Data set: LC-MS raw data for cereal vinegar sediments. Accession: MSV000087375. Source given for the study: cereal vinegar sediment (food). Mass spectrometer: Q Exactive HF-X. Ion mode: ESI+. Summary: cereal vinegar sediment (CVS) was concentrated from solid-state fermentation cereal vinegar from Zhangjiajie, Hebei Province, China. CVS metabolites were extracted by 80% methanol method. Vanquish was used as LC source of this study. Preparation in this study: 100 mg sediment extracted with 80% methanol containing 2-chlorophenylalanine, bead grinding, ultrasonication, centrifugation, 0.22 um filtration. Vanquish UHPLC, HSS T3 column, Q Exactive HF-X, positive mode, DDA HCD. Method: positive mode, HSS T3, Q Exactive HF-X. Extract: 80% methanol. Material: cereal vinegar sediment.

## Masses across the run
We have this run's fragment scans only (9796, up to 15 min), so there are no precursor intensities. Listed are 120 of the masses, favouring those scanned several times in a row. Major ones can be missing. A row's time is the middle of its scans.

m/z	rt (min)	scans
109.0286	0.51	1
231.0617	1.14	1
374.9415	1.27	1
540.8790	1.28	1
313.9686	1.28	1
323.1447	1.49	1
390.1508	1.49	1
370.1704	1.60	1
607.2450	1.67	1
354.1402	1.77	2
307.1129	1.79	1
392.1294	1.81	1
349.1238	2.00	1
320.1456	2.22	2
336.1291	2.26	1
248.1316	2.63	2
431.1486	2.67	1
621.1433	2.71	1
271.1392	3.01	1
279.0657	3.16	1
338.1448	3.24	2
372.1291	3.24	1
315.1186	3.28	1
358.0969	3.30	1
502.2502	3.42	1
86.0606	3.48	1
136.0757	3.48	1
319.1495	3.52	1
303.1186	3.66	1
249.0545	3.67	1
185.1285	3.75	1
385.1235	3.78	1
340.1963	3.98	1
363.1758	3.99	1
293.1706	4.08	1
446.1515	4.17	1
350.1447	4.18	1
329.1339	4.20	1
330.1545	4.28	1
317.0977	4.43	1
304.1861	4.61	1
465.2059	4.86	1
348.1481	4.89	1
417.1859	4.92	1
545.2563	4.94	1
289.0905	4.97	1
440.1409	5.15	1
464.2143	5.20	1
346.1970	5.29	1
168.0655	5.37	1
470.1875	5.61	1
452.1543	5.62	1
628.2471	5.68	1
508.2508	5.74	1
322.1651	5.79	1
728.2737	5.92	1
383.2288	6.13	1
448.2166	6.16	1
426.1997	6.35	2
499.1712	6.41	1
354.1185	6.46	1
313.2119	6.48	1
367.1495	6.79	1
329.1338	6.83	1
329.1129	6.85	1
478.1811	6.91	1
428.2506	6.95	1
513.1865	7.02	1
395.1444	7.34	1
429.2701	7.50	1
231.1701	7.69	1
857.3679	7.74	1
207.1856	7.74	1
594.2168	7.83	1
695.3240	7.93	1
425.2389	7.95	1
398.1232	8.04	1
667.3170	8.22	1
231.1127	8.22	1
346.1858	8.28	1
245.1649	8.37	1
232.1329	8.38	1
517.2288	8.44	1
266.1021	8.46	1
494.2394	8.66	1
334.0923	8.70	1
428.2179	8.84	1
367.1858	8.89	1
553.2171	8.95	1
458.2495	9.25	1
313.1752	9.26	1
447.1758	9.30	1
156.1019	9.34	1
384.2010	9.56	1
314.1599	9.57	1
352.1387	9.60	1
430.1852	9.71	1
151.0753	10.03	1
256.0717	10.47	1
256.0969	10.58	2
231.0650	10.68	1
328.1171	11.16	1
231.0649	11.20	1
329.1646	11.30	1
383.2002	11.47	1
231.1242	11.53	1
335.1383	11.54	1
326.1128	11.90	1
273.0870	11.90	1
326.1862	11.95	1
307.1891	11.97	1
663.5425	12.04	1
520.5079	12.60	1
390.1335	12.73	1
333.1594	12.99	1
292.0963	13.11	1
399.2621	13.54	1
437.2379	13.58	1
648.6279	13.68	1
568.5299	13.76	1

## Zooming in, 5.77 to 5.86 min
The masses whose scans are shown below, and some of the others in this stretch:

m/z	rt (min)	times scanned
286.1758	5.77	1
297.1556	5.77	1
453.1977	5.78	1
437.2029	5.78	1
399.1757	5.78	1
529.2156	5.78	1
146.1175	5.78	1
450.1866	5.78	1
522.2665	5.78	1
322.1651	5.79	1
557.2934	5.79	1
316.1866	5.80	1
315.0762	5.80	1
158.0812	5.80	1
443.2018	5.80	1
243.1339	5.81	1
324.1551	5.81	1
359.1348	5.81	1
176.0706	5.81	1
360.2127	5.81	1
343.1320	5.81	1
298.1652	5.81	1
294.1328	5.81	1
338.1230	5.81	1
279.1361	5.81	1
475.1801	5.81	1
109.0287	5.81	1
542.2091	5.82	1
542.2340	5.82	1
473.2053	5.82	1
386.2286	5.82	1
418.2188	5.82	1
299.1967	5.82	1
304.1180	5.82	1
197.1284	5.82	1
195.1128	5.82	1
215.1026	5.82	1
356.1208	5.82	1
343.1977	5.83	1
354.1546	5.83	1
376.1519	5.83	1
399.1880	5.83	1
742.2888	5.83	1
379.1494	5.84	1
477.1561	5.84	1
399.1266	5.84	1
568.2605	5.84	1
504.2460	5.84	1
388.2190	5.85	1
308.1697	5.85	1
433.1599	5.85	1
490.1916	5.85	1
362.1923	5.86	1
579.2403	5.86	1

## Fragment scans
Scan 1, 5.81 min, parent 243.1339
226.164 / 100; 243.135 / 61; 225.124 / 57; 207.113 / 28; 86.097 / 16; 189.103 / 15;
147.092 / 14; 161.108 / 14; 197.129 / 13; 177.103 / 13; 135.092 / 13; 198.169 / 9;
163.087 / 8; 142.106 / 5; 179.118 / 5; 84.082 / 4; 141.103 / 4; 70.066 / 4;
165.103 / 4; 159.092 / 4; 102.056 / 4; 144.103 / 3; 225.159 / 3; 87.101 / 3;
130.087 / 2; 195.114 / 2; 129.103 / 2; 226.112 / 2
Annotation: Likely formula C11H18N2O4 ([M+H]+, ion C11H19N2O4+). Estimated probability 0.97.
Annotated peaks: 70.066 C4H8N+ | 84.082 C5H10N+ | 86.097 C5H12N+ | 135.092 C8H11N2+ | 141.103 C7H13N2O+ | 147.092 C9H11N2+ | 161.108 C10H13N2+ | 163.087 C9H11N2O+ | 177.103 C10H13N2O+ | 179.118 C10H15N2O+ (CH2O2 + H2O lost) | 189.103 C11H13N2O+ (3 H2O lost) | 197.129 C10H17N2O2+ (CH2O2 lost) | 207.113 C11H15N2O2+ (2 H2O lost) | 225.124 C11H17N2O3+ (H2O lost) | 243.135 precursor

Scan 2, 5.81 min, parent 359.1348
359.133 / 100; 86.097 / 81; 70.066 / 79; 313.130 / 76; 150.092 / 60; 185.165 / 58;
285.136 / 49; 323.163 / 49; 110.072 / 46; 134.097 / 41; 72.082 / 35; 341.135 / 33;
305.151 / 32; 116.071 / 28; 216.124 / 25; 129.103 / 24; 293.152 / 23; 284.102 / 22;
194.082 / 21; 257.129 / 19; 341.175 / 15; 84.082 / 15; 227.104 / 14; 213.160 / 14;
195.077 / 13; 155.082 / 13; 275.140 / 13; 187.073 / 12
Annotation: Neutral losses: CH2O2 to 313.130, C2H2O3 to 285.136. By mass alone: 155.082 C7H11N2O2+, 150.092 C9H12NO+, 134.097 C9H12N+, 129.103 C6H13N2O+, 116.071 C5H10NO2+, 110.072 C5H8N3+, 86.097 C5H12N+, 84.082 C5H10N+, 72.082 C4H10N+, 70.066 C4H8N+. Formula candidates: C17H19N4O5+, score 0.30.

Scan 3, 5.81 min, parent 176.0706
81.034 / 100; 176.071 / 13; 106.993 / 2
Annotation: The ion is C10H10NO2+. Estimated probability 1.00.
Annotated peaks: 81.034 C5H5O+ (C5H5NO lost) | 176.071 precursor

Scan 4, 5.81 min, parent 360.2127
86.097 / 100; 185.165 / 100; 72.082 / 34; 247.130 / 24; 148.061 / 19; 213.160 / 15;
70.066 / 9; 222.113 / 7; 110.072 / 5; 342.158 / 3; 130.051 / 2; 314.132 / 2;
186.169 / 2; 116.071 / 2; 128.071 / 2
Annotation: Likely formula C16H29N3O6 ([M+H]+, ion C16H30N3O6+). Estimated probability 0.96. Likely class: Polypeptides.
Ranked candidates for C16H29N3O6 [M+H]+: Ile-Val-Glu, CCC(C)C(N)C(=O)NC(C(=O)NC(CCC(=O)O)C(=O)O)C(C)C (0.48) | Leu-Val-Glu, CC(C)CC(N)C(=O)NC(C(=O)NC(CCC(=O)O)C(=O)O)C(C)C (0.06) | Val-Ile-Glu, CCC(C)C(NC(=O)C(N)C(C)C)C(=O)NC(CCC(=O)O)C(=O)O (0.04) | something else (0.42)
Annotated peaks: 70.066 C4H8N+ | 72.082 C4H10N+ | 86.097 C5H12N+ | 110.072 C5H8N3+ | 148.061 C5H10NO4+ | 185.165 C10H21N2O+ | 213.160 C11H21N2O2+ | 247.130 C10H19N2O5+

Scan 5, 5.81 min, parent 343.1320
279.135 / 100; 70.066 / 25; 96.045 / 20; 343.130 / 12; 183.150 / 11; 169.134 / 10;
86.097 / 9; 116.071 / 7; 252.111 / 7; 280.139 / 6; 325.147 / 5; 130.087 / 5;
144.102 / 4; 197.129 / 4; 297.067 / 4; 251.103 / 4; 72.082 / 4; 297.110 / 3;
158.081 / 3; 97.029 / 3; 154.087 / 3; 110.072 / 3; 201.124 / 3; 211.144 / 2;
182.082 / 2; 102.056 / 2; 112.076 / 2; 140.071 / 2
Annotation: By mass alone: 169.134 C9H17N2O+, 116.071 C5H10NO2+, 96.045 C5H6NO+, 86.097 C5H12N+, 70.066 C4H8N+. Formula candidates: C15H23N2O5S+, score 0.38.

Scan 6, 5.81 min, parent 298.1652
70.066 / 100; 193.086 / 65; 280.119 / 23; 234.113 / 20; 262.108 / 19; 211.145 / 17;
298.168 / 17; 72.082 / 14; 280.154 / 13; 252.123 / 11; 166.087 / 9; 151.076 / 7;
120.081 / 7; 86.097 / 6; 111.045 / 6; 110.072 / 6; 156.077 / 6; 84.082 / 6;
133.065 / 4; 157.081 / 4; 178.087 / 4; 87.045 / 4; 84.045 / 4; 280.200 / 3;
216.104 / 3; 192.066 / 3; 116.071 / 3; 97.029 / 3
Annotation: Best ion formula, uncertain: C15H24NO5+. Estimated probability 0.82.
Annotated peaks: 70.066 C4H8N+ | 72.082 C4H10N+ | 84.082 C5H10N+ | 86.097 C5H12N+ | 111.045 C6H7O2+ | 120.081 C8H10N+ | 133.065 C9H9O+ | 151.076 C9H11O2+ | 166.087 C9H12NO2+ | 193.086 C11H13O3+ | 234.113 C13H16NO3+ | 252.123 C13H18NO4+ (C2H6O lost) | 298.168 precursor

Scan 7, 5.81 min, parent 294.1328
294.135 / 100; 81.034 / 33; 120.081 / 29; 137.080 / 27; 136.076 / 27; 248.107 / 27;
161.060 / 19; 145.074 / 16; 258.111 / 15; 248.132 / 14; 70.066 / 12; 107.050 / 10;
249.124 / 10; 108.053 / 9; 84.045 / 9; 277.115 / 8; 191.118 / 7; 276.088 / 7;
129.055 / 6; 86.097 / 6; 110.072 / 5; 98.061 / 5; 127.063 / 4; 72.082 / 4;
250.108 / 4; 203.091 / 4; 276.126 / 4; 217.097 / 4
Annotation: Best ion formula, uncertain: C15H20NO5+. Estimated probability 0.72.
Annotated peaks: 70.066 C4H8N+ | 72.082 C4H10N+ | 81.034 C5H5O+ | 84.045 C4H6NO+ | 86.097 C5H12N+ | 98.061 C5H8NO+ | 107.050 C7H7O+ | 120.081 C8H10N+ | 129.055 C6H9O3+ | 136.076 C8H10NO+ | 161.060 C10H9O2+ | 250.108 C13H16NO4+ (C2H4O lost) | 294.135 precursor

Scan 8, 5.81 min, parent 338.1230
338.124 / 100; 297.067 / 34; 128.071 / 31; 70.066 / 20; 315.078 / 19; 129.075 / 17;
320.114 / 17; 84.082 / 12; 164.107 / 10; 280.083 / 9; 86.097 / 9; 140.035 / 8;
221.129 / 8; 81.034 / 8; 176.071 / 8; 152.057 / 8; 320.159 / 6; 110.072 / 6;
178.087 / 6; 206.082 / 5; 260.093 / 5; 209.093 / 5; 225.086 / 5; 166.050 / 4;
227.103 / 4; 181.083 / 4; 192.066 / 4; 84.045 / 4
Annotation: Best ion formula, uncertain: C16H20NO7+. Another ion of the same compound would help confirm this. Estimated probability 0.68.
Annotated peaks: 70.066 C4H8N+ | 81.034 C5H5O+ | 84.045 C4H6NO+ | 84.082 C5H10N+ | 86.097 C5H12N+ | 128.071 C6H10NO2+ | 140.035 C6H6NO3+ | 152.057 C4H10NO5+ | 164.107 C10H14NO+ | 166.050 C8H8NO3+ | 176.071 C10H10NO2+ | 178.087 C10H12NO2+ | 192.066 C10H10NO3+ | 206.082 C11H12NO3+ | 260.093 C14H14NO4+ (C2H6O3 lost) | 280.083 C13H14NO6+ (C3H6O lost) | 320.114 C16H18NO6+ (H2O lost) | 338.124 precursor

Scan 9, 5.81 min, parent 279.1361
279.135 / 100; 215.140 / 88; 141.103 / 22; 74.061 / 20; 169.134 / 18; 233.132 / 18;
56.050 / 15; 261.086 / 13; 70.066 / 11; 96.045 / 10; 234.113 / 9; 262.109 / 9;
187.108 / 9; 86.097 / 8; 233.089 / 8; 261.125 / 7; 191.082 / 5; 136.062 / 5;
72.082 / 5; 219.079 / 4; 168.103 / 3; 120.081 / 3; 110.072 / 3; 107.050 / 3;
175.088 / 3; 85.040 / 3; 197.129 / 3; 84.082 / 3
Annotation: Neutral losses: CH2O2 to 233.132. Formula candidates: C11H23N2O4S+, score 0.81. Top candidate: [M+H]+ of C11H22N2O4S. Under C11H23N2O4S+: fragments: 233.132 C10H21N2O2S+, 215.140 C10H19N2O3+, 187.108 C8H15N2O3+, 169.134 C9H17N2O+, 141.103 C7H13N2O+, 96.045 C5H6NO+, 86.097 C5H12N+, 74.061 C3H8NO+, 72.082 C4H10N+, 70.066 C4H8N+, 56.050 C3H6N+.

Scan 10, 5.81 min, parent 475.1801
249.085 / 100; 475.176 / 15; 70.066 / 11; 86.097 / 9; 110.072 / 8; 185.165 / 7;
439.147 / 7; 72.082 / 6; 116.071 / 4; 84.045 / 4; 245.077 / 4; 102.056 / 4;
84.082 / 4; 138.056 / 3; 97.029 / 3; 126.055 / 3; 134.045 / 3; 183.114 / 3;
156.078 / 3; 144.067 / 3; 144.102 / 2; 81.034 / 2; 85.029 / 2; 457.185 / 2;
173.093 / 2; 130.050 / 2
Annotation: By mass alone: 110.072 C5H8N3+, 86.097 C5H12N+, 72.082 C4H10N+, 70.066 C4H8N+.

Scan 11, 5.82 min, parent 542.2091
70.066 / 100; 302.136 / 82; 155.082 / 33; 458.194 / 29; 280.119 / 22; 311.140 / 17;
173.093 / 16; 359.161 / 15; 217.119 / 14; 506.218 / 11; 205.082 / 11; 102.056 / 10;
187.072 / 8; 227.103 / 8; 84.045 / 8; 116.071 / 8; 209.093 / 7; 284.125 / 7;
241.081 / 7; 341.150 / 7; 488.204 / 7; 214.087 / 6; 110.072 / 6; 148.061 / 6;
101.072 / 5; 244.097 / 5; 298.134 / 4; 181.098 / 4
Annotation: By mass alone: 173.093 C7H13N2O3+, 155.082 C7H11N2O2+, 116.071 C5H10NO2+, 110.072 C5H8N3+, 102.056 C4H8NO2+, 101.072 C4H9N2O+, 84.045 C4H6NO+, 70.066 C4H8N+. Formula candidates: C22H32N5O11+, score 0.12.

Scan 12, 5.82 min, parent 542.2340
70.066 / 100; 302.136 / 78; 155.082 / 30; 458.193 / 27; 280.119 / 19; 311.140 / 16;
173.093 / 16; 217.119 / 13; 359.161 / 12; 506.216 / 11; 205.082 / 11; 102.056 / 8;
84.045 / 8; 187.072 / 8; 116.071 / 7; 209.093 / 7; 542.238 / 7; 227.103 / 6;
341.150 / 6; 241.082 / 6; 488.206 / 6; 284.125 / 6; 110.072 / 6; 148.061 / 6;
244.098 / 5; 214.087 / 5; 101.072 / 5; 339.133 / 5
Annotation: Neutral losses: 2 H2O to 506.216. By mass alone: 173.093 C7H13N2O3+, 155.082 C7H11N2O2+, 148.061 C5H10NO4+, 116.071 C5H10NO2+, 110.072 C5H8N3+, 102.056 C4H8NO2+, 84.045 C4H6NO+, 70.066 C4H8N+.

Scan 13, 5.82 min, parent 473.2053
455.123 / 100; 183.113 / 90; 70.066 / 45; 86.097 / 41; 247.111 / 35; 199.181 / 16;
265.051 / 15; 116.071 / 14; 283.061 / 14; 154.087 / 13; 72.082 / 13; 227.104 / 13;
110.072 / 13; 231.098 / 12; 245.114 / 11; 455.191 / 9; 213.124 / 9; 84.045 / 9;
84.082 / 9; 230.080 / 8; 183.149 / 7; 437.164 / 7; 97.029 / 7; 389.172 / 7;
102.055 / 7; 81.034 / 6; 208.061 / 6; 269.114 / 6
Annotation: By mass alone: 116.071 C5H10NO2+, 110.072 C5H8N3+, 102.055 C4H8NO2+, 97.029 C5H5O2+, 86.097 C5H12N+, 84.082 C5H10N+, 84.045 C4H6NO+, 81.034 C5H5O+, 72.082 C4H10N+, 70.066 C4H8N+.

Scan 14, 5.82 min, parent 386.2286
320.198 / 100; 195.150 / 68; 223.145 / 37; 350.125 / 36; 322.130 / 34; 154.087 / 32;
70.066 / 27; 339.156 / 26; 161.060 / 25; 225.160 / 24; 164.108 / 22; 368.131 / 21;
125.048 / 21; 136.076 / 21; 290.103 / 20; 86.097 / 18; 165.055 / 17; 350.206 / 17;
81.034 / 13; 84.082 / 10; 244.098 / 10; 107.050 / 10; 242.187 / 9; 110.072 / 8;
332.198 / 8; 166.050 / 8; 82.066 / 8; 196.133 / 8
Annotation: By mass alone: 164.108 C10H14NO+, 154.087 C8H12NO2+, 136.076 C8H10NO+, 110.072 C5H8N3+, 107.050 C7H7O+, 86.097 C5H12N+, 84.082 C5H10N+, 82.066 C5H8N+, 81.034 C5H5O+, 70.066 C4H8N+. Formula candidates: C18H32N3O6+, score 0.21.

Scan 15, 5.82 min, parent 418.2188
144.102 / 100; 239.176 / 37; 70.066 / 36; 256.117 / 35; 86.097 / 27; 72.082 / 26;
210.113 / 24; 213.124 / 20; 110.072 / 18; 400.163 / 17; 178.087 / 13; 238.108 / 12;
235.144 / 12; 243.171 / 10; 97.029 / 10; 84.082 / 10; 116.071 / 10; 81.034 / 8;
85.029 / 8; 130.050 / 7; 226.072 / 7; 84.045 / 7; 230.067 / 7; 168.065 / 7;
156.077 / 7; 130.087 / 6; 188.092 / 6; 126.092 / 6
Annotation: By mass alone: 156.077 C6H10N3O2+, 144.102 C7H14NO2+, 130.087 C6H12NO2+, 130.050 C5H8NO3+, 126.092 C7H12NO+, 116.071 C5H10NO2+, 110.072 C5H8N3+, 97.029 C5H5O2+, 86.097 C5H12N+, 85.029 C4H5O2+, 84.082 C5H10N+, 84.045 C4H6NO+, 81.034 C5H5O+, 72.082 C4H10N+, 70.066 C4H8N+.

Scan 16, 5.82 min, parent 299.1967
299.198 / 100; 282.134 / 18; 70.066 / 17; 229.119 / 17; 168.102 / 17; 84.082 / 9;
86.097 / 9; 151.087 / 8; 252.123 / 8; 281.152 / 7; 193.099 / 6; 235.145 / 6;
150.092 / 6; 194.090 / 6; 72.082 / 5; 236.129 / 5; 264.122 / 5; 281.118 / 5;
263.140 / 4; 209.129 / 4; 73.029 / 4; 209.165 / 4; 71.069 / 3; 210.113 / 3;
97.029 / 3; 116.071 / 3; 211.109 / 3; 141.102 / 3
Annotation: By mass alone: 151.087 C8H11N2O+, 150.092 C9H12NO+, 116.071 C5H10NO2+, 97.029 C5H5O2+, 86.097 C5H12N+, 84.082 C5H10N+, 73.029 C3H5O2+, 72.082 C4H10N+, 70.066 C4H8N+.

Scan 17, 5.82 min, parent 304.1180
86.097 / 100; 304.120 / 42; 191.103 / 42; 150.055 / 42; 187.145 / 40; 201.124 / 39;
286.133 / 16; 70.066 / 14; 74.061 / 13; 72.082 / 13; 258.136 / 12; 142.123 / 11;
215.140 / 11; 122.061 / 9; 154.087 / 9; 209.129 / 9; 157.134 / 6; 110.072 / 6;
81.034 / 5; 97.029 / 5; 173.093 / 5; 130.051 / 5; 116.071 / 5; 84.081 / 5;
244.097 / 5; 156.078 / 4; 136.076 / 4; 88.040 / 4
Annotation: Best ion formula, uncertain: C16H18NO5+. May be an in-source fragment. Estimated probability 0.57.
Annotated peaks: 70.066 C4H8N+ | 72.082 C4H10N+ | 74.061 C3H8NO+ | 81.034 C5H5O+ | 84.081 C5H10N+ | 86.097 C5H12N+ | 88.040 C3H6NO2+ | 97.029 C5H5O2+ | 116.071 C5H10NO2+ | 122.061 C7H8NO+ | 130.051 C5H8NO3+ | 136.076 C8H10NO+ | 150.055 C8H8NO2+ | 154.087 C8H12NO2+ | 244.097 C14H14NO3+ (C2H4O2 lost) | 304.120 precursor

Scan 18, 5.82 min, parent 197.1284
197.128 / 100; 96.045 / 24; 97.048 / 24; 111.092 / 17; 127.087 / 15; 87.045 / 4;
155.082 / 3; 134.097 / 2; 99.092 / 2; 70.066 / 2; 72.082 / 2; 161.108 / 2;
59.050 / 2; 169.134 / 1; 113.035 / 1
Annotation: The ion is C10H17N2O2+. Estimated probability 0.95.
Annotated peaks: 59.050 C3H7O+ | 70.066 C4H8N+ | 72.082 C4H10N+ | 87.045 C4H7O2+ | 96.045 C5H6NO+ | 99.092 C5H11N2+ (C5H6O2 lost) | 111.092 C6H11N2+ (C4H6O2 lost) | 127.087 C6H11N2O+ (C4H6O lost) | 134.097 C9H12N+ (CH5NO2 lost) | 155.082 C7H11N2O2+ (C3H6 lost) | 161.108 C10H13N2+ (2 H2O lost) | 197.128 precursor

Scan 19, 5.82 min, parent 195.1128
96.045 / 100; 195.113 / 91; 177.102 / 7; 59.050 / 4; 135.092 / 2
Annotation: The ion is C10H15N2O2+. Estimated probability 0.99.
Annotated peaks: 59.050 C3H7O+ | 96.045 C5H6NO+ (C5H9NO lost) | 177.102 C10H13N2O+ (H2O lost) | 195.113 precursor

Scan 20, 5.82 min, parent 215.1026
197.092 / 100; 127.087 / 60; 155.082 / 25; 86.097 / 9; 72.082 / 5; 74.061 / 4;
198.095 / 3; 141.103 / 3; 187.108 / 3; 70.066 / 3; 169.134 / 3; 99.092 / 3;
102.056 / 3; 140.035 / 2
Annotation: Likely formula C9H14N2O4 ([M+H]+, ion C9H15N2O4+). Estimated probability 0.99. Likely class: Carboxylic acids and derivatives.
Ranked candidates for C9H14N2O4 [M+H]+: Cairomycin A, CC(C)C1NC(=O)C(CC(=O)O)NC1=O (0.10) | something else (0.90)
Annotated peaks: 72.082 C4H10N+ | 74.061 C3H8NO+ | 86.097 C5H12N+ | 127.087 C6H11N2O+ (C3H4O3 lost) | 155.082 C7H11N2O2+ (C2H4O2 lost) | 197.092 C9H13N2O3+ (H2O lost)

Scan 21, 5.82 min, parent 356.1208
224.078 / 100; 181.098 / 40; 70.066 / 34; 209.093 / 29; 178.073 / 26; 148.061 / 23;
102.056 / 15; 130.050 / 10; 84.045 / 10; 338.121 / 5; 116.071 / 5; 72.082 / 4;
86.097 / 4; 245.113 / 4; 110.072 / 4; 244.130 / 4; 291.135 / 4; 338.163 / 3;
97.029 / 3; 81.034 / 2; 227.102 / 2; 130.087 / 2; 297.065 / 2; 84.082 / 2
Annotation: Likely formula C13H17N5O7 ([M+H]+, ion C13H18N5O7+). Estimated probability 0.99.
Ranked candidates for C13H17N5O7 [M+H]+: CC(Nc1nc(O)c2ncn(C3OC(CO)C(O)C3O)c2n1)C(=O)O (0.10) | something else (0.90)
Annotated peaks: 70.066 C4H8N+ | 72.082 C4H10N+ | 84.045 C4H6NO+ | 86.097 C5H12N+ | 102.056 C4H8NO2+ | 116.071 C5H10NO2+ | 130.050 C5H8NO3+ | 148.061 C5H10NO4+ | 178.073 C7H8N5O+ | 181.098 C9H13N2O2+ | 209.093 C10H13N2O3+ | 224.078 C8H10N5O3+

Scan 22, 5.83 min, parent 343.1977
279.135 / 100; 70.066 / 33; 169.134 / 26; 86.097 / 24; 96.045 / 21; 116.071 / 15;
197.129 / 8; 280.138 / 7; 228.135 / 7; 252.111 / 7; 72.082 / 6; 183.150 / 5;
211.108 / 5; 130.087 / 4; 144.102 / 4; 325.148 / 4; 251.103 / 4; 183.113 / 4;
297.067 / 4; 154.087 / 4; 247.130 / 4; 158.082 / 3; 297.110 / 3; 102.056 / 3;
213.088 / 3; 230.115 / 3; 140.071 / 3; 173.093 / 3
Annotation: Best ion formula, uncertain: C15H27N4O5+. Estimated probability 0.51.
Annotated peaks: 70.066 C4H8N+ | 72.082 C4H10N+ | 86.097 C5H12N+ | 96.045 C5H6NO+ | 116.071 C5H10NO2+ | 130.087 C6H12NO2+ | 144.102 C7H14NO2+ | 169.134 C9H17N2O+ | 183.150 C10H19N2O+ | 197.129 C10H17N2O2+ | 211.108 C10H15N2O3+ | 228.135 C10H18N3O3+ | 251.103 C12H15N2O4+ | 279.135 C14H19N2O4+

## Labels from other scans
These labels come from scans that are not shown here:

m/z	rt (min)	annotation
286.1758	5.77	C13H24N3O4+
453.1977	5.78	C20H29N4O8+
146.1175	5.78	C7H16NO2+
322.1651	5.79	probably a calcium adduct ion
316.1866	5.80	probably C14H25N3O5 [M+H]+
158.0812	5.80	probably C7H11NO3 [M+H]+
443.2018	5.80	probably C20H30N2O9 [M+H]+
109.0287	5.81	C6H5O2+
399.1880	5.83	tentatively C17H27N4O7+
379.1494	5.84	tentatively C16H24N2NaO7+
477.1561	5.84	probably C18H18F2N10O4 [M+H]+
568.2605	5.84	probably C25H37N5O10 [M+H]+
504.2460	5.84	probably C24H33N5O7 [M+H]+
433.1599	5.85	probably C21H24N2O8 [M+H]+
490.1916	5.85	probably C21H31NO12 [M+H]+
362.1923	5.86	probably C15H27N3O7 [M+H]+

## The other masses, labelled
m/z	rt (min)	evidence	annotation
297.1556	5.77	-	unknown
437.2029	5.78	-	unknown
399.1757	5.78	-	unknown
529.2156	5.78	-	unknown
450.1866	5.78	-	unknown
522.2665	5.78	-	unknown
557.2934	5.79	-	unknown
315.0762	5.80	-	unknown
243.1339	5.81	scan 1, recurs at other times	probably C11H18N2O4 [M+H]+ (perhaps background, or a peak's tail)
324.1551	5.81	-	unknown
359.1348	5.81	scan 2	unknown
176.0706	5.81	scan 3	C10H10NO2+
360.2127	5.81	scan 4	probably C16H29N3O6 [M+H]+
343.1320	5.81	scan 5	unknown
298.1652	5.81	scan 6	tentatively C15H24NO5+
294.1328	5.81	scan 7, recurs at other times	tentatively C15H20NO5+ (perhaps background, or a peak's tail)
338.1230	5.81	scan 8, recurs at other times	tentatively C16H20NO7+ (perhaps background, or a peak's tail)
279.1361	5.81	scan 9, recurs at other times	unknown (perhaps background, or a peak's tail)
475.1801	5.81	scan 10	unknown
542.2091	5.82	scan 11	unknown
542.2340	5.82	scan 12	unknown
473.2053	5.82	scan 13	unknown
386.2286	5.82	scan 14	unknown
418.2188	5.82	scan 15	unknown
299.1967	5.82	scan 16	unknown
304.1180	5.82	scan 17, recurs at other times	tentatively C16H18NO5+ (perhaps background, or a peak's tail)
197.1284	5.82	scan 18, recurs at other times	C10H17N2O2+ (perhaps background, or a peak's tail)
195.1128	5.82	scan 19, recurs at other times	C10H15N2O2+ (perhaps background, or a peak's tail)
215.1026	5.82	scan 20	probably C9H14N2O4 [M+H]+
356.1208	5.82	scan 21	probably C13H17N5O7 [M+H]+
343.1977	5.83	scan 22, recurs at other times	tentatively C15H27N4O5+ (perhaps background, or a peak's tail)
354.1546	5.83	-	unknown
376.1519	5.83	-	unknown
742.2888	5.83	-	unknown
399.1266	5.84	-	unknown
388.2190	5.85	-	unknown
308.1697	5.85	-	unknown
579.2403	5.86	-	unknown